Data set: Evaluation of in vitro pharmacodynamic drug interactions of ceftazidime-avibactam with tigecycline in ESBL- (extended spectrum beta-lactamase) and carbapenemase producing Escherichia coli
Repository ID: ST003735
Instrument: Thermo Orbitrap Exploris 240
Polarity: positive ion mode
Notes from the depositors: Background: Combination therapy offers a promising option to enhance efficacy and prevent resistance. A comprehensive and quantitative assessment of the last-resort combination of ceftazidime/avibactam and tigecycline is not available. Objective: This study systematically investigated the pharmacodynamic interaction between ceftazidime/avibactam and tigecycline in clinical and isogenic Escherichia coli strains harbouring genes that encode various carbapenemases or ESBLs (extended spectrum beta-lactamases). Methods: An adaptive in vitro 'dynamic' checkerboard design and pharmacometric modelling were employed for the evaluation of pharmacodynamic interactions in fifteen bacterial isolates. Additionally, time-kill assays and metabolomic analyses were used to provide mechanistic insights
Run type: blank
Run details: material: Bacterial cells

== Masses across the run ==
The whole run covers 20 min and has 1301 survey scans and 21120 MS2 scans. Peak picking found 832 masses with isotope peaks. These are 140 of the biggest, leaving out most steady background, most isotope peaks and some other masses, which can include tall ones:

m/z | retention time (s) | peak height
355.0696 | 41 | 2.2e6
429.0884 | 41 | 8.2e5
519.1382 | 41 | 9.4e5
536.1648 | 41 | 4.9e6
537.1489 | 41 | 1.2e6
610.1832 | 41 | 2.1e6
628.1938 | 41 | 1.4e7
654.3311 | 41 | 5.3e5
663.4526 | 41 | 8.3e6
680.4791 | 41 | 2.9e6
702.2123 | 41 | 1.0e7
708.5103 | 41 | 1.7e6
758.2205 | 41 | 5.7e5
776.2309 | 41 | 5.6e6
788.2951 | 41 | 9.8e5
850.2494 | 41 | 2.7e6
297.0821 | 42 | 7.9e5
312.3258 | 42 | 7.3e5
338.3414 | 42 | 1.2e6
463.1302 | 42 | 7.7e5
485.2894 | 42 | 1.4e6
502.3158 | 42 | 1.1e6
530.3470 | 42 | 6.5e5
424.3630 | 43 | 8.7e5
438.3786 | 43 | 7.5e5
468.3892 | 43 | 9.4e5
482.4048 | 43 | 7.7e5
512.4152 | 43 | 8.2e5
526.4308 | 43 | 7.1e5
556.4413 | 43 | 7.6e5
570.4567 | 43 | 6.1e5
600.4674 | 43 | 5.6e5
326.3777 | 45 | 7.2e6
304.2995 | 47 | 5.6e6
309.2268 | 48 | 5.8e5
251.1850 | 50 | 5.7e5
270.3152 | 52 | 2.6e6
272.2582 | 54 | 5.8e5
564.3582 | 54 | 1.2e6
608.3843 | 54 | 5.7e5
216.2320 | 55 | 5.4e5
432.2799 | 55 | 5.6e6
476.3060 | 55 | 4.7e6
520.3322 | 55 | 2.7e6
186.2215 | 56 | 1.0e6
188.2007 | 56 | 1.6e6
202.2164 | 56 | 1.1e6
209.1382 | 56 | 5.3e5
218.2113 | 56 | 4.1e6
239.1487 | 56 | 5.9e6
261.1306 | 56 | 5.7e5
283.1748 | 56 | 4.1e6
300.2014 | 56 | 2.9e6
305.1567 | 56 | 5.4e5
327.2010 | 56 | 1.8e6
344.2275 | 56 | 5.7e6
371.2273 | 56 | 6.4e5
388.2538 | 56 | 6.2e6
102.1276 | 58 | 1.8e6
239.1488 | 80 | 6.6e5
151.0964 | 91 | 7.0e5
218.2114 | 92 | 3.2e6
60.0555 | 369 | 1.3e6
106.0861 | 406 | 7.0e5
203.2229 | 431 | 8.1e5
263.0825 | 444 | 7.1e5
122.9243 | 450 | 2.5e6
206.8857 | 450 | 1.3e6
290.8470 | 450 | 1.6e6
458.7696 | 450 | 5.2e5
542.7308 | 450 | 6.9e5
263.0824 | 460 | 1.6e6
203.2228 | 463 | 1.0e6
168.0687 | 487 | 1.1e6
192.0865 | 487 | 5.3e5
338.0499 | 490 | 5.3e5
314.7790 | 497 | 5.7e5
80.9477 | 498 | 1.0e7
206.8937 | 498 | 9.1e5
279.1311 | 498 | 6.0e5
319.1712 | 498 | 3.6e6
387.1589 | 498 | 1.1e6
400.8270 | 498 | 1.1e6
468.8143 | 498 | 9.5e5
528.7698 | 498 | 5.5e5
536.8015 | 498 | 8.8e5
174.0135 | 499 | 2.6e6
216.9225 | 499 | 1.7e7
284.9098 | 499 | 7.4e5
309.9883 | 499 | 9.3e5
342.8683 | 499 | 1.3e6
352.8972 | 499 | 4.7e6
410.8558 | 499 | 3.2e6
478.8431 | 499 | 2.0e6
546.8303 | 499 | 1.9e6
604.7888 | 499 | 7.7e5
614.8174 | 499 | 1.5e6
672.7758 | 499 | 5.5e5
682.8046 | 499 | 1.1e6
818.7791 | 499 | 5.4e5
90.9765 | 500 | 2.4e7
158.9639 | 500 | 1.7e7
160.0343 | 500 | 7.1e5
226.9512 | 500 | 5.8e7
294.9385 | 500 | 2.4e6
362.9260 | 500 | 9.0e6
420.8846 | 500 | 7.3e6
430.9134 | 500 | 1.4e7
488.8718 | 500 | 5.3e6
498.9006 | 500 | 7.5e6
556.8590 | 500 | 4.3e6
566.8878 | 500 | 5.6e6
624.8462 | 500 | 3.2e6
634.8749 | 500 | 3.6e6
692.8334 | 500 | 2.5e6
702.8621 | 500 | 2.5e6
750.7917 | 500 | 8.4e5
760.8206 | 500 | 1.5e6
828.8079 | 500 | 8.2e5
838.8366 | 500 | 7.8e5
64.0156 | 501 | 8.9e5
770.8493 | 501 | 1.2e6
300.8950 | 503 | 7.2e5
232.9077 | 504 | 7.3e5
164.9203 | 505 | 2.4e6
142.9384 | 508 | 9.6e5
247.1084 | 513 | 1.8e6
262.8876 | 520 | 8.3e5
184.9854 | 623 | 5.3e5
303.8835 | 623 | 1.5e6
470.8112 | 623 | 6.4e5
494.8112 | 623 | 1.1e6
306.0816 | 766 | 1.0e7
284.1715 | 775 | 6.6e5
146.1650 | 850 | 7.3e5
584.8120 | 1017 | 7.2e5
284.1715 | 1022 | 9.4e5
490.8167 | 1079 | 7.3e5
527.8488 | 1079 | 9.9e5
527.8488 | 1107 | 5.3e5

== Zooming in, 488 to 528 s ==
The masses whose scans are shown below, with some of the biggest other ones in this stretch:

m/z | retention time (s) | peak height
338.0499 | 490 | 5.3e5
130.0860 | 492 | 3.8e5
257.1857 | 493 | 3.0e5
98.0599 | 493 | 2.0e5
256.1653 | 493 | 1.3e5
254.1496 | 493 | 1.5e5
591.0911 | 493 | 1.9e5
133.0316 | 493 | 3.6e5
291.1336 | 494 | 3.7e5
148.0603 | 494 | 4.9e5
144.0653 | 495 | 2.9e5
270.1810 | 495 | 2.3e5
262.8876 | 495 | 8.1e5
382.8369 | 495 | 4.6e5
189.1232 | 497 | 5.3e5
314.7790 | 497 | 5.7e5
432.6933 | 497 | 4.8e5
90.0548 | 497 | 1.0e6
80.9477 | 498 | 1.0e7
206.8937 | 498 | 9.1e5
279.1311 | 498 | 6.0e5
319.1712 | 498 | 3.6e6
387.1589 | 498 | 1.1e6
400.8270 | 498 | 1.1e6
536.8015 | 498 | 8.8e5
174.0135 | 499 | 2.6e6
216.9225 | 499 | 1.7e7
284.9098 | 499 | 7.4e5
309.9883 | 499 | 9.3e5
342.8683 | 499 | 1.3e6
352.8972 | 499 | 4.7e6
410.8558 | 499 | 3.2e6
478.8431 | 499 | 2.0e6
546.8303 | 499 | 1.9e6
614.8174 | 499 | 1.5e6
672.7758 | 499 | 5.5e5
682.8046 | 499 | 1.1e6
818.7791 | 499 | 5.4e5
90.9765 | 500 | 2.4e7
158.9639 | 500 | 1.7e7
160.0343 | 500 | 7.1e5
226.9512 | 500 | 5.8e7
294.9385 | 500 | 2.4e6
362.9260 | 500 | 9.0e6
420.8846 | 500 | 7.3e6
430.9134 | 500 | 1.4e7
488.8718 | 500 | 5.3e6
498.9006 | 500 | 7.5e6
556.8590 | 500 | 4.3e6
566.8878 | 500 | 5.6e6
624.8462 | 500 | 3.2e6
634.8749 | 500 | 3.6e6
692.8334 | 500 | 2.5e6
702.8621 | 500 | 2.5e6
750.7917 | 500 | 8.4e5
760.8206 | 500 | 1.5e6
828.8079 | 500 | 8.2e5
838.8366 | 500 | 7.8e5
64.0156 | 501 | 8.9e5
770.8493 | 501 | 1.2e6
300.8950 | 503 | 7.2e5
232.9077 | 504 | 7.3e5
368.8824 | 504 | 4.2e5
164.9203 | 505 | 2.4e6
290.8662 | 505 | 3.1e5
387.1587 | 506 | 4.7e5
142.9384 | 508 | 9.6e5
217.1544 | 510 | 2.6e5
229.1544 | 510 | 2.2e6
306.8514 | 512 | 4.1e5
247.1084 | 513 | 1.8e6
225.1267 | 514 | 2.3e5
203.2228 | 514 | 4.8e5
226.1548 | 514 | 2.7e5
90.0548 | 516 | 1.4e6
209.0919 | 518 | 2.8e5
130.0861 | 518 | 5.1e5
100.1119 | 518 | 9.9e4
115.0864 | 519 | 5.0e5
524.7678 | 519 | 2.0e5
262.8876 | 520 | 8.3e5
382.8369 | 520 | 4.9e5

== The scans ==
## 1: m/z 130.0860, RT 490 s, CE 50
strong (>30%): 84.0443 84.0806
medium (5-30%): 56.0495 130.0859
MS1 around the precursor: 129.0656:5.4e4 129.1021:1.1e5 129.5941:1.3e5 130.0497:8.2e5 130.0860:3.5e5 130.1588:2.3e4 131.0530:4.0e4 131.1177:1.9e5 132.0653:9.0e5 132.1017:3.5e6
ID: [M+H]+ of C6H11NO2; best candidate, uncertain: Pipecolic acid, O=C(O)C1CCCCN1. (p = 0.70) Class: Carboxylic acids and derivatives. The spectrum may be mixed.
Chance of each structure for C6H11NO2 [M+H]+:
- Pipecolic acid, O=C(O)C1CCCCN1 70%
- none of these 30%
Peak formulas, by exact mass:
- m/z 56.0495 C3H6N+
- m/z 84.0443 C4H6NO+
- m/z 84.0806 C5H10N+
- m/z 130.0859 precursor

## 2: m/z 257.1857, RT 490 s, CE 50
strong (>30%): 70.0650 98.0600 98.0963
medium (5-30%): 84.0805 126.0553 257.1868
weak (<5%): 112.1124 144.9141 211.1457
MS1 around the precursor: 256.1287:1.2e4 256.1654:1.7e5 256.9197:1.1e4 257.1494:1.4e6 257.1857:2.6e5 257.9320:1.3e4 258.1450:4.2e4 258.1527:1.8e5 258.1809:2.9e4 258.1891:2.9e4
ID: Ion formula probably C13H25N2O3+. (p = 0.83) The spectrum may be mixed.
Peak formulas, by exact mass:
- m/z 70.0650 C4H8N+
- m/z 84.0805 C5H10N+
- m/z 98.0600 C5H8NO+
- m/z 98.0963 C6H12N+
- m/z 126.0553 C6H8NO2+
- m/z 257.1868 precursor

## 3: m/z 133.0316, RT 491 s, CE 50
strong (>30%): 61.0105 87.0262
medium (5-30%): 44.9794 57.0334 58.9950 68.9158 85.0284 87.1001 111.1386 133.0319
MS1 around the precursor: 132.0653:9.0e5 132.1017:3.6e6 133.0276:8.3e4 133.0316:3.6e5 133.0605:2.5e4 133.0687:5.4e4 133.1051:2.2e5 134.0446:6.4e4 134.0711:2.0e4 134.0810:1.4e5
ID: Likely formula C5H8O2S ([M+H]+, ion C5H9O2S+). (p = 0.72) The spectrum may be mixed.
Chance of each structure for C5H8O2S [M+H]+:
- 3-methylsulfanyloxolan-2-one, CSC1CCOC1=O 19%
- none of these 81%
Peak formulas, by exact mass:
- m/z 44.9794 CHS+
- m/z 57.0334 C3H5O+
- m/z 58.9950 C2H3S+
- m/z 61.0105 C2H5S+
- m/z 85.0284 C4H5O2+
- m/z 87.0262 C4H7S+
- m/z 133.0319 precursor

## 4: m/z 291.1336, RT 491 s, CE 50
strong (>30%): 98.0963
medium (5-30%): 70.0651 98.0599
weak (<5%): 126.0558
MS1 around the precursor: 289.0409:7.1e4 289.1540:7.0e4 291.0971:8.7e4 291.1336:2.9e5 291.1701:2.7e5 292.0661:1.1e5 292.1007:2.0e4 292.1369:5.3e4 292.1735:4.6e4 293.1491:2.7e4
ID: Likely formula C15H18N2O4 ([M+H]+, ion C15H19N2O4+). (p = 0.88) The spectrum may be mixed.
Peak formulas, by exact mass:
- m/z 70.0651 C4H8N+
- m/z 98.0599 C5H8NO+
- m/z 98.0963 C6H12N+
- m/z 126.0558 C6H8NO2+

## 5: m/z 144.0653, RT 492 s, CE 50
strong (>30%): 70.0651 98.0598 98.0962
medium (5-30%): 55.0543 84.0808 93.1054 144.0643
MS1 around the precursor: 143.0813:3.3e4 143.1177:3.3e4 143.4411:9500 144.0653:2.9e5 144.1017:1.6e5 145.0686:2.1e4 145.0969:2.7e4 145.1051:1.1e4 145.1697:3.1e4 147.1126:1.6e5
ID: Likely formula C6H9NO3 ([M+H]+, ion C6H10NO3+). (p = 0.76).
Peak formulas, by exact mass:
- m/z 55.0543 C4H7+
- m/z 70.0651 C4H8N+
- m/z 98.0598 C5H8NO+
- m/z 144.0643 precursor

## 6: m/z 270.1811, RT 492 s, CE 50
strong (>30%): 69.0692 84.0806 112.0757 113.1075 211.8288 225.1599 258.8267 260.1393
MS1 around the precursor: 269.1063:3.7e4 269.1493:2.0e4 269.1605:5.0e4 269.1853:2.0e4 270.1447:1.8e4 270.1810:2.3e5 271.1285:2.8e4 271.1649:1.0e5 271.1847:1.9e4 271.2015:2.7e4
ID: Ion formula C13H24N3O3+; adduct and structure open. A better scan would help confirm this. (p = 0.92).
Peak formulas, by exact mass:
- m/z 69.0692 C5H9+
- m/z 84.0806 C5H10N+
- m/z 112.0757 C6H10NO+
- m/z 113.1075 C6H13N2+
- m/z 225.1599 C12H21N2O2+

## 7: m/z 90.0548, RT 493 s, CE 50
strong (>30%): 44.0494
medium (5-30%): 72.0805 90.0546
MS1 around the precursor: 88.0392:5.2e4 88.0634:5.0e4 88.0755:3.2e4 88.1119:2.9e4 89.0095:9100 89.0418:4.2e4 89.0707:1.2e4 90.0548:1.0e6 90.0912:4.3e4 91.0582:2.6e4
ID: [M+H]+ of C3H7NO2; best candidate, uncertain: Alanine, CC(N)C(=O)O. (p = 0.51).
Chance of each structure for C3H7NO2 [M+H]+:
- Alanine, CC(N)C(=O)O 51%
- Sarcosine, CNCC(=O)O 13%
- none of these 36%
Peak formulas, by exact mass:
- m/z 44.0494 C2H6N+
- m/z 90.0546 precursor

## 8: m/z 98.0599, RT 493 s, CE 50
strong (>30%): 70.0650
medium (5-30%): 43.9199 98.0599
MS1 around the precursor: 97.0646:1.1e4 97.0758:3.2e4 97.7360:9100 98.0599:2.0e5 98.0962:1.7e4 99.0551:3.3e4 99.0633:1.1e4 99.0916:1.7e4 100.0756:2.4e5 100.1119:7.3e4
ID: Likely formula C5H7NO ([M+H]+, ion C5H8NO+). A better scan would help confirm this. (p = 0.71).
Chance of each structure for C5H9NO2 [M+H-H2O]+:
- Proline, O=C(O)C1CCCN1 13%
- none of these 87%
Peak formulas, by exact mass:
- m/z 70.0650 C4H8N+
- m/z 98.0599 precursor

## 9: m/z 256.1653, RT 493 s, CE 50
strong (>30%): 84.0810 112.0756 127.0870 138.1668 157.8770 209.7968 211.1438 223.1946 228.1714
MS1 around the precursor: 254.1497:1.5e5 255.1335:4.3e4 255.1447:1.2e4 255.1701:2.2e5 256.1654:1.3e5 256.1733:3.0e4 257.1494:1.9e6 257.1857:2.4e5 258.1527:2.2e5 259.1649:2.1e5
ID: Ion formula probably C12H22N3O3+. (p = 0.68).
Peak formulas, by exact mass:
- m/z 84.0810 C5H10N+
- m/z 112.0756 C6H10NO+
- m/z 127.0870 C6H11N2O+
- m/z 211.1438 C11H19N2O2+
- m/z 228.1714 C11H22N3O2+

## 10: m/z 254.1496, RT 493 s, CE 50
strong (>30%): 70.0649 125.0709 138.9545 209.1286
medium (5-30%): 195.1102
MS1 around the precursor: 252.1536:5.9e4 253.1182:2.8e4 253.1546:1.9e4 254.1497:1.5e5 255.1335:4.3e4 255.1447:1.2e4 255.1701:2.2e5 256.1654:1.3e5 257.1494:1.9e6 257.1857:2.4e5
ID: Ion formula probably C12H20N3O3+. (p = 0.64).
Peak formulas, by exact mass:
- m/z 70.0649 C4H8N+
- m/z 125.0709 C6H9N2O+
- m/z 209.1286 C11H17N2O2+

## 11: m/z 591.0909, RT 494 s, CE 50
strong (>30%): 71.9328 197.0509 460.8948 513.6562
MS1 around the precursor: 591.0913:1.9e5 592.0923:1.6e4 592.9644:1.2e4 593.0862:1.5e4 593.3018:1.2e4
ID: Reads as inorganic or metal-containing ion. (p = 0.65)

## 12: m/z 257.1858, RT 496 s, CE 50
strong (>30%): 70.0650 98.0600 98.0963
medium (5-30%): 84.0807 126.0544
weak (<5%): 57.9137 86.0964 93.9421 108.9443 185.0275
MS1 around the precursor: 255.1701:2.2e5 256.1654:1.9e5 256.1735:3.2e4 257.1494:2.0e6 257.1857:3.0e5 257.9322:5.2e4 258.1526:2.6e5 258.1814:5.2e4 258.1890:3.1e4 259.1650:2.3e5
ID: Ion formula probably C13H25N2O3+. (p = 0.83) The spectrum may be mixed.
Peak formulas, by exact mass:
- m/z 70.0650 C4H8N+
- m/z 84.0807 C5H10N+
- m/z 86.0964 C5H12N+
- m/z 98.0600 C5H8NO+
- m/z 98.0963 C6H12N+
- m/z 126.0544 C6H8NO2+

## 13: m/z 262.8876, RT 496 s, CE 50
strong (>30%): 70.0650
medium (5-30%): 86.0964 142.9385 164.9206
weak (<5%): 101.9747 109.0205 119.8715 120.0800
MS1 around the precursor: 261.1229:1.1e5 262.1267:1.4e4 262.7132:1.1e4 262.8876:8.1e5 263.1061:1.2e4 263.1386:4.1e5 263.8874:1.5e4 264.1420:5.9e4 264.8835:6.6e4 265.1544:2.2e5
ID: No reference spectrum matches. No confident formula.

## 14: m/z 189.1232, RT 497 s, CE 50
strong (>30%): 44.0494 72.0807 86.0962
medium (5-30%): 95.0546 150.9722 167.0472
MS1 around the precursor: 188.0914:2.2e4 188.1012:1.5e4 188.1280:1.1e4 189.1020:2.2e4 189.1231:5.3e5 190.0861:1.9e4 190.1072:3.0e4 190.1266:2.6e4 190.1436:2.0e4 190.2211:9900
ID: Likely formula C8H16N2O3 ([M+H]+, ion C8H17N2O3+). (p = 0.71).
Peak formulas, by exact mass:
- m/z 44.0494 C2H6N+
- m/z 72.0807 C4H10N+
- m/z 86.0962 C5H12N+

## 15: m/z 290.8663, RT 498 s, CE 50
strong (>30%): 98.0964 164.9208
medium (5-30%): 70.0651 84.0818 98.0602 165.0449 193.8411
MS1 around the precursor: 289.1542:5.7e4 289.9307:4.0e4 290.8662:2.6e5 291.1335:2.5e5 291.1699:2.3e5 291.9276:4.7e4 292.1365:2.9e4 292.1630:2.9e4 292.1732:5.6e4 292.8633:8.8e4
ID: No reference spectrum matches. No confident formula. By mass alone: 70.0651 C4H8N+. Commonly read as 70.0651 (proline immonium), though other structures fit. The spectrum may be mixed.

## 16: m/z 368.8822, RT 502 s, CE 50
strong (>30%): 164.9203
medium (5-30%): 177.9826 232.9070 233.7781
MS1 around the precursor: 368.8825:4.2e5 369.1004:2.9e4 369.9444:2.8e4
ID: Reads as inorganic or metal-containing ion. (p = 0.65)

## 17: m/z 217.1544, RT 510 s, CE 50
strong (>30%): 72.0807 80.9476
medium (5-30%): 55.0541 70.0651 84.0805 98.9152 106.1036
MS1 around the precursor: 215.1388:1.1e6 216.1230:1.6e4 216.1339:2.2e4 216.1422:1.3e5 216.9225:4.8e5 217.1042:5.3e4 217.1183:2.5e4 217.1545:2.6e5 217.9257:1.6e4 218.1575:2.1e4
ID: Likely formula C10H20N2O3 ([M+H]+, ion C10H21N2O3+). (p = 0.91).
Peak formulas, by exact mass:
- m/z 55.0541 C4H7+
- m/z 70.0651 C4H8N+
- m/z 72.0807 C4H10N+
- m/z 84.0805 C5H10N+

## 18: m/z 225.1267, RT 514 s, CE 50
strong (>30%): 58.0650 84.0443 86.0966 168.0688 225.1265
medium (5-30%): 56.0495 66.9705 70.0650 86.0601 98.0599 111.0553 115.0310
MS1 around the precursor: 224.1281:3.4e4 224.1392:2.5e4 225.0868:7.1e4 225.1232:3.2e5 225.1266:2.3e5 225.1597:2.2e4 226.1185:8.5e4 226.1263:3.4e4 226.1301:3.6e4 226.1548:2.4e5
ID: Ion formula C8H21N2O3S+; adduct and structure open. (p = 1.00). Class: Organic sulfonic acids and derivatives.
Peak formulas, by exact mass:
- m/z 56.0495 C3H6N+
- m/z 58.0650 C3H8N+
- m/z 70.0650 C4H8N+
- m/z 84.0443 C4H6NO+
- m/z 86.0601 C4H8NO+
- m/z 86.0966 C5H12N+
- m/z 98.0599 C5H8NO+
- m/z 111.0553 C5H7N2O+
- m/z 168.0688 C5H14NO3S+
- m/z 225.1265 precursor

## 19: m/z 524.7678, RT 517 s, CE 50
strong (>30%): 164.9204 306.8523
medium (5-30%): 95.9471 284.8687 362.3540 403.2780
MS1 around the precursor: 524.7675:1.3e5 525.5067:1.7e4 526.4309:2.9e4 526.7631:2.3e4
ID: Reads as inorganic or metal-containing ion. (p = 0.80)

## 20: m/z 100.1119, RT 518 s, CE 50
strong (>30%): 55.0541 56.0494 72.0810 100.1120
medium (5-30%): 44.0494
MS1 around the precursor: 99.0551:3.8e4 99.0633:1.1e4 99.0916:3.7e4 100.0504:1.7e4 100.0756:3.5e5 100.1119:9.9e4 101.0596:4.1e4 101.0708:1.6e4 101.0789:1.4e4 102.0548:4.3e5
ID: Likely formula C6H13N ([M+H]+, ion C6H14N+). (p = 0.88) The spectrum may be mixed.
Chance of each structure for C6H13N [M+H]+:
- Cyclohexylamine, NC1CCCCC1 5%
- 4-Methylpiperidine, CC1CCNCC1 5%
- Hexamethyleneimine, C1CCCNCC1 4%
- none of these 86%
Peak formulas, by exact mass:
- m/z 44.0494 C2H6N+
- m/z 55.0541 C4H7+
- m/z 56.0494 C3H6N+
- m/z 72.0810 C4H10N+
- m/z 100.1120 precursor

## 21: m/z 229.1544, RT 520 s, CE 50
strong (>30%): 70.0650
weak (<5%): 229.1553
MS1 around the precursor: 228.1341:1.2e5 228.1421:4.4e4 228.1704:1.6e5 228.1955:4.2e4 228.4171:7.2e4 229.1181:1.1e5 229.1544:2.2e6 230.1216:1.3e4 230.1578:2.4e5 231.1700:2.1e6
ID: Ion formula C11H21N2O3+; adduct and structure open. (p = 0.94).
Peak formulas, by exact mass:
- m/z 70.0650 C4H8N+
- m/z 229.1553 precursor

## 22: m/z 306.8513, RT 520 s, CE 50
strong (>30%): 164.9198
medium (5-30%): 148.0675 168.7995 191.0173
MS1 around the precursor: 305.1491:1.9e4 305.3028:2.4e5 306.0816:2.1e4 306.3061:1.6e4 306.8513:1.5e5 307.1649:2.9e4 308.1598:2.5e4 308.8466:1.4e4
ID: Reads as inorganic or metal-containing ion. (p = 0.65)

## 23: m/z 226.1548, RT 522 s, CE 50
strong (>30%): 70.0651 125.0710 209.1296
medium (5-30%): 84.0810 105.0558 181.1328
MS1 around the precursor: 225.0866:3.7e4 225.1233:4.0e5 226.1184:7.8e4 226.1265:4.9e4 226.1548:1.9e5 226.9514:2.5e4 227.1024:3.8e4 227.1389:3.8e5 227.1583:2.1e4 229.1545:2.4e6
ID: Likely formula C11H19N3O2 ([M+H]+, ion C11H20N3O2+). (p = 0.81). Class: Carboxylic acids and derivatives.
Peak formulas, by exact mass:
- m/z 70.0651 C4H8N+
- m/z 84.0810 C5H10N+
- m/z 125.0710 C6H9N2O+
- m/z 181.1328 C10H17N2O+

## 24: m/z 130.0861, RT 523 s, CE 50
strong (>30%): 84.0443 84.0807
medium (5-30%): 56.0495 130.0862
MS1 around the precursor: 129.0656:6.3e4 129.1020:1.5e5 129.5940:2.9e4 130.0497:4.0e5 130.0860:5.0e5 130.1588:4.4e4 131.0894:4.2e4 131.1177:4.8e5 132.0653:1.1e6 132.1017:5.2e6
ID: [M+H]+ of C6H11NO2; best candidate, uncertain: Pipecolic acid, O=C(O)C1CCCCN1. (p = 0.70).
Chance of each structure for C6H11NO2 [M+H]+:
- Pipecolic acid, O=C(O)C1CCCCN1 70%
- none of these 30%
Peak formulas, by exact mass:
- m/z 56.0495 C3H6N+
- m/z 84.0443 C4H6NO+
- m/z 84.0807 C5H10N+
- m/z 130.0862 precursor

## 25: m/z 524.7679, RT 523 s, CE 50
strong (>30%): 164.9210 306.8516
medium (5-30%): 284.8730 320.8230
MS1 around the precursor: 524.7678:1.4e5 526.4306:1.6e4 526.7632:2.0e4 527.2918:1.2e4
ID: Reads as inorganic or metal-containing ion. (p = 0.80)

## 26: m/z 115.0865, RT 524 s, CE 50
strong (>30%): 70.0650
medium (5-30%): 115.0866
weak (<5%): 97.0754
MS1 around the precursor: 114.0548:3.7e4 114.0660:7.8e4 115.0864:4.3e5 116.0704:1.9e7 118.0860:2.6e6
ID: Ion formula C5H11N2O+; adduct and structure open. (p = 1.00). Class: Carboxylic acids and derivatives.
Chance of each structure:
- Ornithine, NCCCC(N)C(=O)O as [M+H-H2O]+ 26%
- prolinamide, NC(=O)C1CCCN1 as [M+H]+ 6%
- 3-aminopiperidin-2-one, NC1CCCNC1=O as [M+H]+ 3%
- none of these 65%
Peak formulas, by exact mass:
- m/z 70.0650 C4H8N+
- m/z 115.0866 precursor

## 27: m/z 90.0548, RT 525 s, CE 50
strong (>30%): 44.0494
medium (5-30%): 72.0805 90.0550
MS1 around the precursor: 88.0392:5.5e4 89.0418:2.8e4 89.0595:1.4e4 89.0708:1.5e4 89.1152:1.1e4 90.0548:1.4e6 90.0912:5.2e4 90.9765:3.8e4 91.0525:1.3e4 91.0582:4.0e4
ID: [M+H]+ of C3H7NO2; best candidate, uncertain: Alanine, CC(N)C(=O)O. (p = 0.51). Class: Carboxylic acids and derivatives.
Chance of each structure for C3H7NO2 [M+H]+:
- Alanine, CC(N)C(=O)O 51%
- Sarcosine, CNCC(=O)O 13%
- none of these 36%
Peak formulas, by exact mass:
- m/z 44.0494 C2H6N+
- m/z 90.0550 precursor

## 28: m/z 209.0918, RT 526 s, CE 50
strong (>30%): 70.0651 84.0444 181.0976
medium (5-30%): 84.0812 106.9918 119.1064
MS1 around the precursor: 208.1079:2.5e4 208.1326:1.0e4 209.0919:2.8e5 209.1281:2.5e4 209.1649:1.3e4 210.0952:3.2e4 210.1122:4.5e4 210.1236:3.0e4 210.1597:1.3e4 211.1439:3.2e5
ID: Ion formula C10H13N2O3+; adduct and structure open. (p = 1.00).
Chance of each structure:
- 1,7-diazatricyclo[7.3.0.03,7]dodecane-2,6,8-trione, O=C1C2CCC(=O)N2C(=O)C2CCCN12 as [M+H]+ 21%
- Cyclo(Pro-Glu), O=C(O)CCC1NC(=O)C2CCCN2C1=O as [M+H-H2O]+ 10%
- PyroGlu-Pro, O=C1CCC(C(=O)N2CCCC2C(=O)O)N1 as [M+H-H2O]+ 6%
- none of these 63%
Peak formulas, by exact mass:
- m/z 70.0651 C4H8N+
- m/z 84.0444 C4H6NO+
- m/z 84.0812 C5H10N+
- m/z 181.0976 C9H13N2O2+

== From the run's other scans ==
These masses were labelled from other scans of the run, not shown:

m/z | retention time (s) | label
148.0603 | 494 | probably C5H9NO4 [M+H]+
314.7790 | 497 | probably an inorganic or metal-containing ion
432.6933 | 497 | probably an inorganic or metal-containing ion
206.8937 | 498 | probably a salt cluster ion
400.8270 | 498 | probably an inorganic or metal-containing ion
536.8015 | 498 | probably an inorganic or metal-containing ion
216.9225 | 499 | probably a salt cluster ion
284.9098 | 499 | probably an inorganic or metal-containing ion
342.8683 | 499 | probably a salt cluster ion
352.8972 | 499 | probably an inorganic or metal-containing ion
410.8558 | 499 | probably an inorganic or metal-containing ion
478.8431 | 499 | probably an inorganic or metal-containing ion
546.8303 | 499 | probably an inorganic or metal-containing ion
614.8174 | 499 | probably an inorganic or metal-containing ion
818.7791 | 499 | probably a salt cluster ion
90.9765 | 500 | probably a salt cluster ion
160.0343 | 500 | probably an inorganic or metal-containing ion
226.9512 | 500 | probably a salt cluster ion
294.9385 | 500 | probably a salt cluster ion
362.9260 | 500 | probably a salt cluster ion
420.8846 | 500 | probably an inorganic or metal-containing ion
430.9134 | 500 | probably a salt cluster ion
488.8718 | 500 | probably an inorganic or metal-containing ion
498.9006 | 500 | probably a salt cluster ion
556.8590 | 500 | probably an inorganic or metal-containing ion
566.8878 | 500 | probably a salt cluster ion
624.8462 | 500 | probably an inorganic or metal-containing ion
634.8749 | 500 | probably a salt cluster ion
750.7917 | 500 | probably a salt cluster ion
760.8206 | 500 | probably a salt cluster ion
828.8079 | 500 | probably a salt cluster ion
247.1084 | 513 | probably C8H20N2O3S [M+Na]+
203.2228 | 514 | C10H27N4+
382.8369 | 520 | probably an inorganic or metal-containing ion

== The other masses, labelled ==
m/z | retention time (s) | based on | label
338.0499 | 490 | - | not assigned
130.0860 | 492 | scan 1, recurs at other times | tentatively Pipecolic acid, C6H11NO2 [M+H]+ (the spectrum may be mixed) (perhaps background, or a peak's tail)
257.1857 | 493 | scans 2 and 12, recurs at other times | tentatively C13H25N2O3+ (the spectrum may be mixed) (perhaps background, or a peak's tail)
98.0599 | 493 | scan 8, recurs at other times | probably C5H7NO [M+H]+ (perhaps background, or a peak's tail)
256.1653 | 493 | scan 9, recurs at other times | tentatively C12H22N3O3+ (perhaps background, or a peak's tail)
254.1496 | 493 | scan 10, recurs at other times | tentatively C12H20N3O3+ (perhaps background, or a peak's tail)
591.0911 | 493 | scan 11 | probably an inorganic or metal-containing ion
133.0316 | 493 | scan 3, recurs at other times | probably C5H8O2S [M+H]+ (the spectrum may be mixed) (perhaps background, or a peak's tail)
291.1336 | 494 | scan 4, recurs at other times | probably C15H18N2O4 [M+H]+ (the spectrum may be mixed) (perhaps background, or a peak's tail)
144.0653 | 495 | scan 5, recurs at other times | probably C6H9NO3 [M+H]+ (perhaps background, or a peak's tail)
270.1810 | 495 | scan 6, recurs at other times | probably C13H24N3O3+ (perhaps background, or a peak's tail)
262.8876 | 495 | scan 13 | not assigned
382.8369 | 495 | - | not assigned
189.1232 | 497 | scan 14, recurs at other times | probably C8H16N2O3 [M+H]+ (perhaps background, or a peak's tail)
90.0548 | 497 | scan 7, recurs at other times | tentatively Alanine, C3H7NO2 [M+H]+ (perhaps background, or a peak's tail)
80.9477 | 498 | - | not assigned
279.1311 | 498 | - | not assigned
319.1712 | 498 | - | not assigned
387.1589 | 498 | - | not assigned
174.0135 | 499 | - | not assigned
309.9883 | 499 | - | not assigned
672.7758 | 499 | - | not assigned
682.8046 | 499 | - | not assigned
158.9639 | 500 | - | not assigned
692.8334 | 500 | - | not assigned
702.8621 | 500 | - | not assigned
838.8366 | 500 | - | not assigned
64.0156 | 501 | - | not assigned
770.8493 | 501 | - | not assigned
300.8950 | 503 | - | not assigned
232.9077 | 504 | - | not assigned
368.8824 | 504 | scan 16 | probably an inorganic or metal-containing ion
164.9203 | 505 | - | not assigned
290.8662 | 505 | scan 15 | not assigned
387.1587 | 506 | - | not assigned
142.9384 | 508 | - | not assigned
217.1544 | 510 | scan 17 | probably C10H20N2O3 [M+H]+
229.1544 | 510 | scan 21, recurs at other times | C11H21N2O3+ (perhaps background, or a peak's tail)
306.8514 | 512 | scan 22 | probably an inorganic or metal-containing ion
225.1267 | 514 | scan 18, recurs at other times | C8H21N2O3S+ (perhaps background, or a peak's tail)
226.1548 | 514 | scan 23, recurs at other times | probably C11H19N3O2 [M+H]+ (perhaps background, or a peak's tail)
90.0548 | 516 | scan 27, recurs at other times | tentatively Alanine, C3H7NO2 [M+H]+ (perhaps background, or a peak's tail)
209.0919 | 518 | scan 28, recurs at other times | C10H13N2O3+ (perhaps background, or a peak's tail)
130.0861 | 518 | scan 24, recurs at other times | tentatively Pipecolic acid, C6H11NO2 [M+H]+ (perhaps background, or a peak's tail)
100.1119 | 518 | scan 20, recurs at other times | probably C6H13N [M+H]+ (the spectrum may be mixed) (perhaps background, or a peak's tail)
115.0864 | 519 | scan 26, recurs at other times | C5H11N2O+ (perhaps background, or a peak's tail)
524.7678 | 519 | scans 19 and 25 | probably an inorganic or metal-containing ion
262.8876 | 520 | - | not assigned